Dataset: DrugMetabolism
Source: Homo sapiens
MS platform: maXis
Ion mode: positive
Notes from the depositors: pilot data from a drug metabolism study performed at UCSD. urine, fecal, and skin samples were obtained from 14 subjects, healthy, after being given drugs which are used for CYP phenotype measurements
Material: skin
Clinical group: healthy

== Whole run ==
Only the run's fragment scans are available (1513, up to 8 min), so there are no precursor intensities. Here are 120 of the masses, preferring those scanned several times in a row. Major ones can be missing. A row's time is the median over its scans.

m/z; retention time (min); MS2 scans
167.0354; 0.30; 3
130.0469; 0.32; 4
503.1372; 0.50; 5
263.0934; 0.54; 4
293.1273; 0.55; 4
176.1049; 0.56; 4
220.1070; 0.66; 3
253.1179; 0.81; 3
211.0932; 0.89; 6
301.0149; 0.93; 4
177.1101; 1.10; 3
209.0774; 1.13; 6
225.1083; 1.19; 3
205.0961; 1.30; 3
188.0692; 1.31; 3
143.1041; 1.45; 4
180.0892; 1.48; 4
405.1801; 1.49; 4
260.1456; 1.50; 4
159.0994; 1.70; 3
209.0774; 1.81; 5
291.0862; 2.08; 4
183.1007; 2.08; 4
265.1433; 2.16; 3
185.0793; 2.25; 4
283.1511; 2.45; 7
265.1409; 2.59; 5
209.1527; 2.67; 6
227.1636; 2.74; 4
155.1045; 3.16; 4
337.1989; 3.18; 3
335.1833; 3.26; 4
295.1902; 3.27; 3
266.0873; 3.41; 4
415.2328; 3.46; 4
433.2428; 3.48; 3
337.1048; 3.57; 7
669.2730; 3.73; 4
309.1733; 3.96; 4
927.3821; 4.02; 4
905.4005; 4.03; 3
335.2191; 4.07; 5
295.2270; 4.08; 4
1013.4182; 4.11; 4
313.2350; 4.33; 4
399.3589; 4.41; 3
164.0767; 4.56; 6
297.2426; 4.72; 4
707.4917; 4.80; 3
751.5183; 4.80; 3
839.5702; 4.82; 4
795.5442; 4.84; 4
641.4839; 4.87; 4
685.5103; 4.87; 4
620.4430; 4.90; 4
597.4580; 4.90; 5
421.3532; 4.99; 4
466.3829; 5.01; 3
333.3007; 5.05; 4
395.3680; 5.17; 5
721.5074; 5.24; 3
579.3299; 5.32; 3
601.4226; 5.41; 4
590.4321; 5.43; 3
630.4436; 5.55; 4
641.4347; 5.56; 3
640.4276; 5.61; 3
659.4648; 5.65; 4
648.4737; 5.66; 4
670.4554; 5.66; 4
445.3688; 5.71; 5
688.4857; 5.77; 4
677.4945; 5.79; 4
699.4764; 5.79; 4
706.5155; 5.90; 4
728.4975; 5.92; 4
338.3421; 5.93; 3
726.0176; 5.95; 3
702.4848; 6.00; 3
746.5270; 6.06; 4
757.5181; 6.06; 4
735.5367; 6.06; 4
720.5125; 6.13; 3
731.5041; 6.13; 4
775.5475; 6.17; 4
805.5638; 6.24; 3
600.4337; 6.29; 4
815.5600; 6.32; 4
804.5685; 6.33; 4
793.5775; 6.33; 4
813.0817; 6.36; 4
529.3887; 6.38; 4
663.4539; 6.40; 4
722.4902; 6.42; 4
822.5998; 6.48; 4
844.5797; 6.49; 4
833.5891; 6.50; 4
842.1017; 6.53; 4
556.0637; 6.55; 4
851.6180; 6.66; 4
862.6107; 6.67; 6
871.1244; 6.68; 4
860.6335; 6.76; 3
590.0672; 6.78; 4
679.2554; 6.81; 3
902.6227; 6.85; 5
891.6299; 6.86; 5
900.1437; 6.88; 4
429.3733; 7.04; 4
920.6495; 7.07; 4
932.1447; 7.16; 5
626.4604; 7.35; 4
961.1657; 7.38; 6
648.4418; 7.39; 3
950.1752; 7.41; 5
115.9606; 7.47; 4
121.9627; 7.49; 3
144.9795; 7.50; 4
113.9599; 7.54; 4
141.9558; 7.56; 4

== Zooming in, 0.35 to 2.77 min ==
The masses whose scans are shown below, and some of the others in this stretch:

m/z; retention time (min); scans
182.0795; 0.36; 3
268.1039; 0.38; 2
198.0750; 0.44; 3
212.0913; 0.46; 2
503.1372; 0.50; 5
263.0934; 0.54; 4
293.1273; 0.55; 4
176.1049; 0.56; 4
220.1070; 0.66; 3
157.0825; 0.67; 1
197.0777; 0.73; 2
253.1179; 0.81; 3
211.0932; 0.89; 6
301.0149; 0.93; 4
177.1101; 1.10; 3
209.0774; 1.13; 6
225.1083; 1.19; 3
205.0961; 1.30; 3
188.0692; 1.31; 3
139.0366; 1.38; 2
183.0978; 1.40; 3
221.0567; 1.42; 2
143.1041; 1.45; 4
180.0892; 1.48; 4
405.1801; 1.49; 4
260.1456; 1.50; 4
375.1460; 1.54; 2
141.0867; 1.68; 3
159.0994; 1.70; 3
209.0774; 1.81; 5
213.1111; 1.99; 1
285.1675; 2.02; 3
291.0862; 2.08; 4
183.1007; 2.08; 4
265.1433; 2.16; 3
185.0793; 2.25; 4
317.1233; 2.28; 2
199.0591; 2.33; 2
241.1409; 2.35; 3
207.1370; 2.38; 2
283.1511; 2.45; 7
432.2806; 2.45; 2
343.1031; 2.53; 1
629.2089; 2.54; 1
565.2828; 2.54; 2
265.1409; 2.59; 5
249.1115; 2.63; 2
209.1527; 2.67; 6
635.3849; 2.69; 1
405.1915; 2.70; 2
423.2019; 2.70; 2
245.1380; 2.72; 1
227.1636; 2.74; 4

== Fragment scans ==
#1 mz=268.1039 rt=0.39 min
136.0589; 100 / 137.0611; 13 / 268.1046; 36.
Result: Adenosine, Nc1ncnc2c1ncn2C1OC(CO)C(O)C1O; C10H13N5O4, [M+H]+. No standard was run. Likely class: Purine nucleosides.
Peak formulas, by exact mass: 268.1046 precursor; 136.0589 C4H10NO4+
Structure candidates for C10H13N5O4 [M+H]+, most likely first: Adenosine, Nc1ncnc2c1ncn2C1OC(CO)C(O)C1O (0.91); something else (0.09)

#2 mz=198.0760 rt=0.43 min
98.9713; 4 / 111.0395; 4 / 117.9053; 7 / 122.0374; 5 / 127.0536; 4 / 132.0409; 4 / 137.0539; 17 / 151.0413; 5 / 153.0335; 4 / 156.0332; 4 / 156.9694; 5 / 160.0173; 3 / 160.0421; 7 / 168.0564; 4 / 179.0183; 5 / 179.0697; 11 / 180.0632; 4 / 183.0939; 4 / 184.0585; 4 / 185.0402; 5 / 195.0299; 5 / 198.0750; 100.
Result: Tentative composition C9H12NO4+.

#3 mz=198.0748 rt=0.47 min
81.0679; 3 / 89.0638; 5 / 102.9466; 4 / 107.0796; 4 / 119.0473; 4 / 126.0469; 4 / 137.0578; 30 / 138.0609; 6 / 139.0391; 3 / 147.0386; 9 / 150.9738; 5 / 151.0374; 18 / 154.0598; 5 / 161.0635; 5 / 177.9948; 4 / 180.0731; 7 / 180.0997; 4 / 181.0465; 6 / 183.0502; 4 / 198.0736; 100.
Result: The ion is C9H12NO4+. A better scan would help confirm this.

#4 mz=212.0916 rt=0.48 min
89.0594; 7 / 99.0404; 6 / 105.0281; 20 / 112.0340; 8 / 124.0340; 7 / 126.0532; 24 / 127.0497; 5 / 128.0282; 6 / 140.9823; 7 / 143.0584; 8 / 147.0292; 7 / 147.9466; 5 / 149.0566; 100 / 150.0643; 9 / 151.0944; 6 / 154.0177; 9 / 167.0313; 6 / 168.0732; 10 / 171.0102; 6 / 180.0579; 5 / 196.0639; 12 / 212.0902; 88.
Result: Tentative composition C10H14NO4+. A better scan would help confirm this.

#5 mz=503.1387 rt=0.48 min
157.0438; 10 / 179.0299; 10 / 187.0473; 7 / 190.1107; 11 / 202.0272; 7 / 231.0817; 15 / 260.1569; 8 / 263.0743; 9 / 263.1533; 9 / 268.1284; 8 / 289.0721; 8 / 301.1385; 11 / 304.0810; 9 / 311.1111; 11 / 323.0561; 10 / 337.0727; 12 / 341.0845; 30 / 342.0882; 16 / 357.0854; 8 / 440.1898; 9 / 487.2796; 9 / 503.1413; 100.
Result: Losses from the precursor: C6H10O5 to 341.0845, C12H20O10 to 179.0299. Formula: undetermined. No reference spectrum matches.

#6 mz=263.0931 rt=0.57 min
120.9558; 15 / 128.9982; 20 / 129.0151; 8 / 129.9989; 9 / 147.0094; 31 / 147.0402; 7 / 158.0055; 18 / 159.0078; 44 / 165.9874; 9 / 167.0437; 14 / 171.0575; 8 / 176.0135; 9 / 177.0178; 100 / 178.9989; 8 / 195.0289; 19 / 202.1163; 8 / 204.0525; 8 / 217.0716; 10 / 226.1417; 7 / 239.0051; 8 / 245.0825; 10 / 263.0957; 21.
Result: Losses from the precursor: H2O to 245.0825, C5H8 to 195.0289. Formula: undetermined. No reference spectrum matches.

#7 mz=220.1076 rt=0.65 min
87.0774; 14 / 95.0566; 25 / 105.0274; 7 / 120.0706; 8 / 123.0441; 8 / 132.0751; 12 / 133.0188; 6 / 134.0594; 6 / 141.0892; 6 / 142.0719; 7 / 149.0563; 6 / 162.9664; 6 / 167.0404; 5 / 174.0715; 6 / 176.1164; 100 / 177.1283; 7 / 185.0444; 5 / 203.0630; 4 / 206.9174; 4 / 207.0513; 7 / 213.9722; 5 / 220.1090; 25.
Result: Tentative composition C11H14N3O2+. This spectrum alone may not be enough to confirm it.
Peak formulas, by exact mass: 220.1090 precursor; 176.1164 C10H14N3+ (loss of CO2); 134.0594 C8H8NO+ (loss of C3H6N2O); 132.0751 C4H10N3O2+ (loss of C7H4); 123.0441 C7H7O2+ (loss of C4H7N3)

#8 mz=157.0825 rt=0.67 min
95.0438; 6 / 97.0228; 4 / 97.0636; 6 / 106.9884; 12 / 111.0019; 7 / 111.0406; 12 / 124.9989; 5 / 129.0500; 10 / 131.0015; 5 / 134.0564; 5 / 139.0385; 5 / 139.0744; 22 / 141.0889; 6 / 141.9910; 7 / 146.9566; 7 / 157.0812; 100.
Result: Tentative composition C6H14NaO3+. This spectrum alone may not be enough to confirm it.

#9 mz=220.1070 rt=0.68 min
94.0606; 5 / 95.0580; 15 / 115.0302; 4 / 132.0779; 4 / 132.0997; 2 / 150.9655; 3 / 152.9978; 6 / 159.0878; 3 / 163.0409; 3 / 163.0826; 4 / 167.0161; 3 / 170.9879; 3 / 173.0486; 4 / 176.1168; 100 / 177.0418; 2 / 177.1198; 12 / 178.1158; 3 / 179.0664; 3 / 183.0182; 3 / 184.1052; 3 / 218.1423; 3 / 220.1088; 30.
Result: Losses from the precursor: CO2 to 176.1168. Formula candidates: C11H14N3O2+ 0.19. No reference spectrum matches.

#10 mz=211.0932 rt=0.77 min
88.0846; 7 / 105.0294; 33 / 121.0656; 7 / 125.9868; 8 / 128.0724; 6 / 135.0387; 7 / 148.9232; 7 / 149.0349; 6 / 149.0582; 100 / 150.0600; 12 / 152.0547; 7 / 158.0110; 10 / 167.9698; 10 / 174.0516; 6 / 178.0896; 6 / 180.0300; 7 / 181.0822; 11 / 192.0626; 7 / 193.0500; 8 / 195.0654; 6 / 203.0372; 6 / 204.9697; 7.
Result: Tentative composition C9H16NaO4+. A better scan would help confirm this.

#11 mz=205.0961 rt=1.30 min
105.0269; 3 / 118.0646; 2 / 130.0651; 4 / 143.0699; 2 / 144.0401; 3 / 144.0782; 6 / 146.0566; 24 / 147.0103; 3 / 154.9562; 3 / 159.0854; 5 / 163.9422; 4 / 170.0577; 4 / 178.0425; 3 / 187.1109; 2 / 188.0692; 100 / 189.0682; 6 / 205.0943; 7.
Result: [M+H]+ of Tryptophan (C11H12N2O2); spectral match. NC(Cc1c[nH]c2ccccc12)C(=O)O Ambiguous: O=C(O)CNCc1c[nH]c2ccccc12 fits too.
Peak formulas, by exact mass: 205.0943 precursor; 188.0692 C11H10NO2+ (loss of NH3); 170.0577 C11H8NO+ (loss of H2O + NH3); 118.0646 C8H8N+ (loss of C3H5NO2)

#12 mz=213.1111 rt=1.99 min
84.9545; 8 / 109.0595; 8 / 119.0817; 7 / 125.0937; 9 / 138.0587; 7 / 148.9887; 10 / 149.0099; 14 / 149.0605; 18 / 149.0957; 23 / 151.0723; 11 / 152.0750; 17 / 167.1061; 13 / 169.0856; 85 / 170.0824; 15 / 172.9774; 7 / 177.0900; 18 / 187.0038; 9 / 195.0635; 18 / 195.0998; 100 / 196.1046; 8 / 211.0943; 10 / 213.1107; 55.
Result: The ion is C11H17O4+.
Peak formulas, by exact mass: 213.1107 precursor; 195.0998 C11H15O3+ (loss of H2O); 177.0900 C11H13O2+ (loss of 2 H2O); 169.0856 C9H13O3+ (loss of C2H4O); 167.1061 C10H15O2+ (loss of CH2O2); 149.0957 C10H13O+ (loss of CH2O2 + H2O); 149.0605 C9H9O2+

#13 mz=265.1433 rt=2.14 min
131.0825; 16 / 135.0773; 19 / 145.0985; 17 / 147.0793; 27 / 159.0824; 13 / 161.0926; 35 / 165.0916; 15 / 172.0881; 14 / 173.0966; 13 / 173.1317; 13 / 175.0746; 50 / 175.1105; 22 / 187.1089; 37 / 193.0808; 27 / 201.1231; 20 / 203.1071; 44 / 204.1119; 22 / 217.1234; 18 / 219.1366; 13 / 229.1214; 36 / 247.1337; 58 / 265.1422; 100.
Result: The ion is C15H21O4+.
Peak formulas, by exact mass: 265.1422 precursor; 247.1337 C15H19O3+ (loss of H2O); 229.1214 C15H17O2+ (loss of 2 H2O); 219.1366 C14H19O2+ (loss of CH2O2); 217.1234 C14H17O2+ (loss of CH4O2); 203.1071 C13H15O2+ (loss of C2H6O2); 187.1089 C13H15O+ (loss of C2H6O3); 175.1105 C12H15O+ (loss of C3H6O3); 175.0746 C11H11O2+ (loss of C4H10O2); 173.1317 C13H17+ (loss of C2H4O4); 173.0966 C12H13O+ (loss of C3H8O3); 165.0916 C10H13O2+; 147.0793 C10H11O+

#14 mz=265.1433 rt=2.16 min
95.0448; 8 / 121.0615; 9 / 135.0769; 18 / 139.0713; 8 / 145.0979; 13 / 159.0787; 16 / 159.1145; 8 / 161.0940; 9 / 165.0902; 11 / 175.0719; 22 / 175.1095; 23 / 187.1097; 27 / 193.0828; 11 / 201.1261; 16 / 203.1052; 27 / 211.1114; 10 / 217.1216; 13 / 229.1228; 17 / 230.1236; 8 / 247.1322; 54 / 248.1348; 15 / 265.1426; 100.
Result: The ion is C15H21O4+.
Peak formulas, by exact mass: 265.1426 precursor; 247.1322 C15H19O3+ (loss of H2O); 229.1228 C15H17O2+ (loss of 2 H2O); 217.1216 C14H17O2+ (loss of CH4O2); 211.1114 C15H15O+ (loss of 3 H2O); 203.1052 C13H15O2+ (loss of C2H6O2); 201.1261 C14H17O+ (loss of CH2O2 + H2O); 187.1097 C13H15O+ (loss of C2H6O3); 175.1095 C12H15O+ (loss of C3H6O3); 165.0902 C10H13O2+; 161.0940 C11H13O+; 159.1145 C12H15+; 159.0787 C11H11O+

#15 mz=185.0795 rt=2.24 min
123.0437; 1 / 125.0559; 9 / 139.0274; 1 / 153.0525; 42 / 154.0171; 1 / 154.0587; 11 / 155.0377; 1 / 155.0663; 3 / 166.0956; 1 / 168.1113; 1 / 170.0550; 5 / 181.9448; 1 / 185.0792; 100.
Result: Putatively 3,4,5-Trimethoxyphenol (C9H12O4, [M+H]+): COc1cc(O)cc(OC)c1OC Regioisomers cannot be ruled out by MS2.
Peak formulas, by exact mass: 185.0792 precursor; 153.0525 C8H9O3+ (loss of CH4O); 123.0437 C7H7O2+ (loss of C2H6O2)

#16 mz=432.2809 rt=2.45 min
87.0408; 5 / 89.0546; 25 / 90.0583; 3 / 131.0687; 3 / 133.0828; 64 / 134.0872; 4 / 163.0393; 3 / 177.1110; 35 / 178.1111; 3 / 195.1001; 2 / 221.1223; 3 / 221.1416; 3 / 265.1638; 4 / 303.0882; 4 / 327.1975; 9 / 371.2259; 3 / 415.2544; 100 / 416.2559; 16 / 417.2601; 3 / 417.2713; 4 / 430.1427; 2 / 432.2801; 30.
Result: The ion is C18H42NO10+. This ion alone may not settle the call.
Peak formulas, by exact mass: 432.2801 precursor; 415.2544 C18H39O10+ (loss of NH3); 327.1975 C14H31O8+; 177.1110 C8H17O4+

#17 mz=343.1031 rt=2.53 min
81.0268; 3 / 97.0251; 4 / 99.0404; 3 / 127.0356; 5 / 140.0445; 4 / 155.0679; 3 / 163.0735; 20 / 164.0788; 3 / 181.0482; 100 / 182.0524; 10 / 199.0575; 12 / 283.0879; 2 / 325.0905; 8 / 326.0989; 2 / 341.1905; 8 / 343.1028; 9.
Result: The ion is C15H19O9+.
Peak formulas, by exact mass: 343.1028 precursor; 325.0905 C15H17O8+ (loss of H2O); 199.0575 C9H11O5+; 181.0482 C9H9O4+; 163.0735 C10H11O2+

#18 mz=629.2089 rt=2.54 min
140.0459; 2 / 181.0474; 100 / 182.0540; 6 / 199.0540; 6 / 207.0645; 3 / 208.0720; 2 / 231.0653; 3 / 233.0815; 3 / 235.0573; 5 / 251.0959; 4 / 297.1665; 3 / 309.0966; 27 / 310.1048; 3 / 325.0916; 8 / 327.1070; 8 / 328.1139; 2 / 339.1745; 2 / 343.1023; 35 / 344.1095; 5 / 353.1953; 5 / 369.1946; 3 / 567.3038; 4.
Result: Ion C28H37O16+, likely [M+H]+ of C28H36O16; structure open. Likely class: Tannins.
Peak formulas, by exact mass: 353.1953 C19H29O6+; 343.1023 C15H19O9+; 327.1070 C15H19O8+; 325.0916 C15H17O8+; 309.0966 C15H17O7+; 235.0573 C12H11O5+; 181.0474 C9H9O4+

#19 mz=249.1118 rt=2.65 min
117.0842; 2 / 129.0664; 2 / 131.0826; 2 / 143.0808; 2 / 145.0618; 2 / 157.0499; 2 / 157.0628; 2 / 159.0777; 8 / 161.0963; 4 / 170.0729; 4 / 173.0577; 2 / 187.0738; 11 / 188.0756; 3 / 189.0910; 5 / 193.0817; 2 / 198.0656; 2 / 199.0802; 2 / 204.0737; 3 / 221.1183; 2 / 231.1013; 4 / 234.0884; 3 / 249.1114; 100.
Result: The ion is C14H17O4+.
Peak formulas, by exact mass: 249.1114 precursor; 231.1013 C14H15O3+ (loss of H2O); 221.1183 C13H17O3+ (loss of CO); 189.0910 C12H13O2+ (loss of C2H4O2); 187.0738 C12H11O2+ (loss of C2H6O2); 173.0577 C11H9O2+ (loss of C3H8O2); 161.0963 C11H13O+ (loss of C3H4O3); 157.0628 C11H9O+ (loss of C3H8O3); 157.0499 C7H9O4+ (loss of C7H8)

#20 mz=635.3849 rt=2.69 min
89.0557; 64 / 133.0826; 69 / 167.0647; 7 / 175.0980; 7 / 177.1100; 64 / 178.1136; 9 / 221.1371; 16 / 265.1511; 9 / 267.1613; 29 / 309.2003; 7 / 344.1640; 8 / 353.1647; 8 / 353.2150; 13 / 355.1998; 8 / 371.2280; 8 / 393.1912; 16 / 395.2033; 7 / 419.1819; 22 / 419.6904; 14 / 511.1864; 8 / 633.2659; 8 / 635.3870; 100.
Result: Tentative composition C28H59O15+. A better scan would help confirm this.

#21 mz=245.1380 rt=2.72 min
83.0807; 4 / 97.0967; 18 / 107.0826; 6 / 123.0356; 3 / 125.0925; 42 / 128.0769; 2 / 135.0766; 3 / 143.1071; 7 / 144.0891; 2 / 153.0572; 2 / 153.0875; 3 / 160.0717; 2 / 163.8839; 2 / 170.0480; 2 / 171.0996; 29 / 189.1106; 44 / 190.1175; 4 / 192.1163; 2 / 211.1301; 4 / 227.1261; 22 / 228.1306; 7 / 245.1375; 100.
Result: Tentative composition C12H21O5+. A better scan would help confirm this.
Peak formulas, by exact mass: 245.1375 precursor; 227.1261 C12H19O4+ (loss of H2O); 189.1106 C9H17O4+ (loss of C3H4O); 171.0996 C9H15O3+ (loss of C3H6O2); 143.1071 C8H15O2+

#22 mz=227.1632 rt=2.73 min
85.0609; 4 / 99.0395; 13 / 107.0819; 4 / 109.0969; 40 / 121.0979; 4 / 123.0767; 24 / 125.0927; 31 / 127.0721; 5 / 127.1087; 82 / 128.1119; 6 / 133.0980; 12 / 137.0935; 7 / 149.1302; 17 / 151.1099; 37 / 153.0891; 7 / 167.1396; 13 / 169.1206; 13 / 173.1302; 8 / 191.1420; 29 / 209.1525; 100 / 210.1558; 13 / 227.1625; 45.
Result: The ion is C13H23O3+. A better scan would help confirm this.

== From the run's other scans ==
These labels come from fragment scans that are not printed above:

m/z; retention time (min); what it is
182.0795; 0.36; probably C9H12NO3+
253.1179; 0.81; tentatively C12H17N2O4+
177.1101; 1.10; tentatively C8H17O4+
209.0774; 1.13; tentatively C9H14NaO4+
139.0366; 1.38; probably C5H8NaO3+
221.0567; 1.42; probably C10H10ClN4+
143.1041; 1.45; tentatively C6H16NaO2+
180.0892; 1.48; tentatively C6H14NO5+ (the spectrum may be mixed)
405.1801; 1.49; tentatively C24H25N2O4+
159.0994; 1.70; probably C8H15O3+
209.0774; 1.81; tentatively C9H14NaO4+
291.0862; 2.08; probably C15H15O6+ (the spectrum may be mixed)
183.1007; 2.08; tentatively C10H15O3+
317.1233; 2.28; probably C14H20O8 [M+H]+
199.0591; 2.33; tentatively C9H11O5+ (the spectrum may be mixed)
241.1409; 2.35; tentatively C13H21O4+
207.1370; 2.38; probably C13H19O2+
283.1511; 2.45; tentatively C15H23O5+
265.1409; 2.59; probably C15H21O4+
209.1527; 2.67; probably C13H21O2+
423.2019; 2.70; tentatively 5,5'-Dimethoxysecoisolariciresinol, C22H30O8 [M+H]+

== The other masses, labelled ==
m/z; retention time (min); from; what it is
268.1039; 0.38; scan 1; Adenosine, C10H13N5O4 [M+H]+
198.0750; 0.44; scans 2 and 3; tentatively C9H12NO4+
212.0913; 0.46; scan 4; tentatively C10H14NO4+
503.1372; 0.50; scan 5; unassigned
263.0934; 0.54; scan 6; unassigned
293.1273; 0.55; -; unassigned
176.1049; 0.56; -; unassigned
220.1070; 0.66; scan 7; tentatively C11H14N3O2+
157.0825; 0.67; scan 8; tentatively C6H14NaO3+
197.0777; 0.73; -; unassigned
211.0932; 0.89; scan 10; tentatively C9H16NaO4+
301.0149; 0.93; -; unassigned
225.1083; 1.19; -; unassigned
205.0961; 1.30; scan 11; putatively Tryptophan or an isomer, C11H12N2O2 [M+H]+
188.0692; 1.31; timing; probably [M+H-NH3]+ of the molecule that gives 205.0961 (putatively Tryptophan or an isomer)
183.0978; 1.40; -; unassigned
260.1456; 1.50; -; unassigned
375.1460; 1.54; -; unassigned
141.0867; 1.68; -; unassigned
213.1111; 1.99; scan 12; C11H17O4+
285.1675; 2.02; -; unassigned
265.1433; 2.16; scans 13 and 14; C15H21O4+
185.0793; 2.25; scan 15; putatively 3,4,5-Trimethoxyphenol, C9H12O4 [M+H]+
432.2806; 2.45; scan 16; probably C18H42NO10+
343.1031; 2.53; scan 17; C15H19O9+
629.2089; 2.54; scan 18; probably C28H36O16 [M+H]+
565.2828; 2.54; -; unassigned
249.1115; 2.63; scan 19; C14H17O4+
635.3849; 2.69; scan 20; tentatively C28H59O15+, in a PEG-type series, so probably a contaminant
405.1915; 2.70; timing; probably [M+H-H2O]+ of the molecule that gives 423.2019 (tentatively 5,5'-Dimethoxysecoisolariciresinol)
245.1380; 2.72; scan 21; tentatively C12H21O5+
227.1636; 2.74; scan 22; probably C13H23O3+

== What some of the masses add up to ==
- At 1.30 min, 2 masses probably come from one molecule, putatively Tryptophan or an isomer (C11H12N2O2): 205.0961 [M+H]+ and 188.0692 [M+H-NH3]+.
- At 2.70 min, 2 masses probably come from one molecule, tentatively 5,5'-Dimethoxysecoisolariciresinol (C22H30O8): 423.2019 [M+H]+ and 405.1915 [M+H-H2O]+.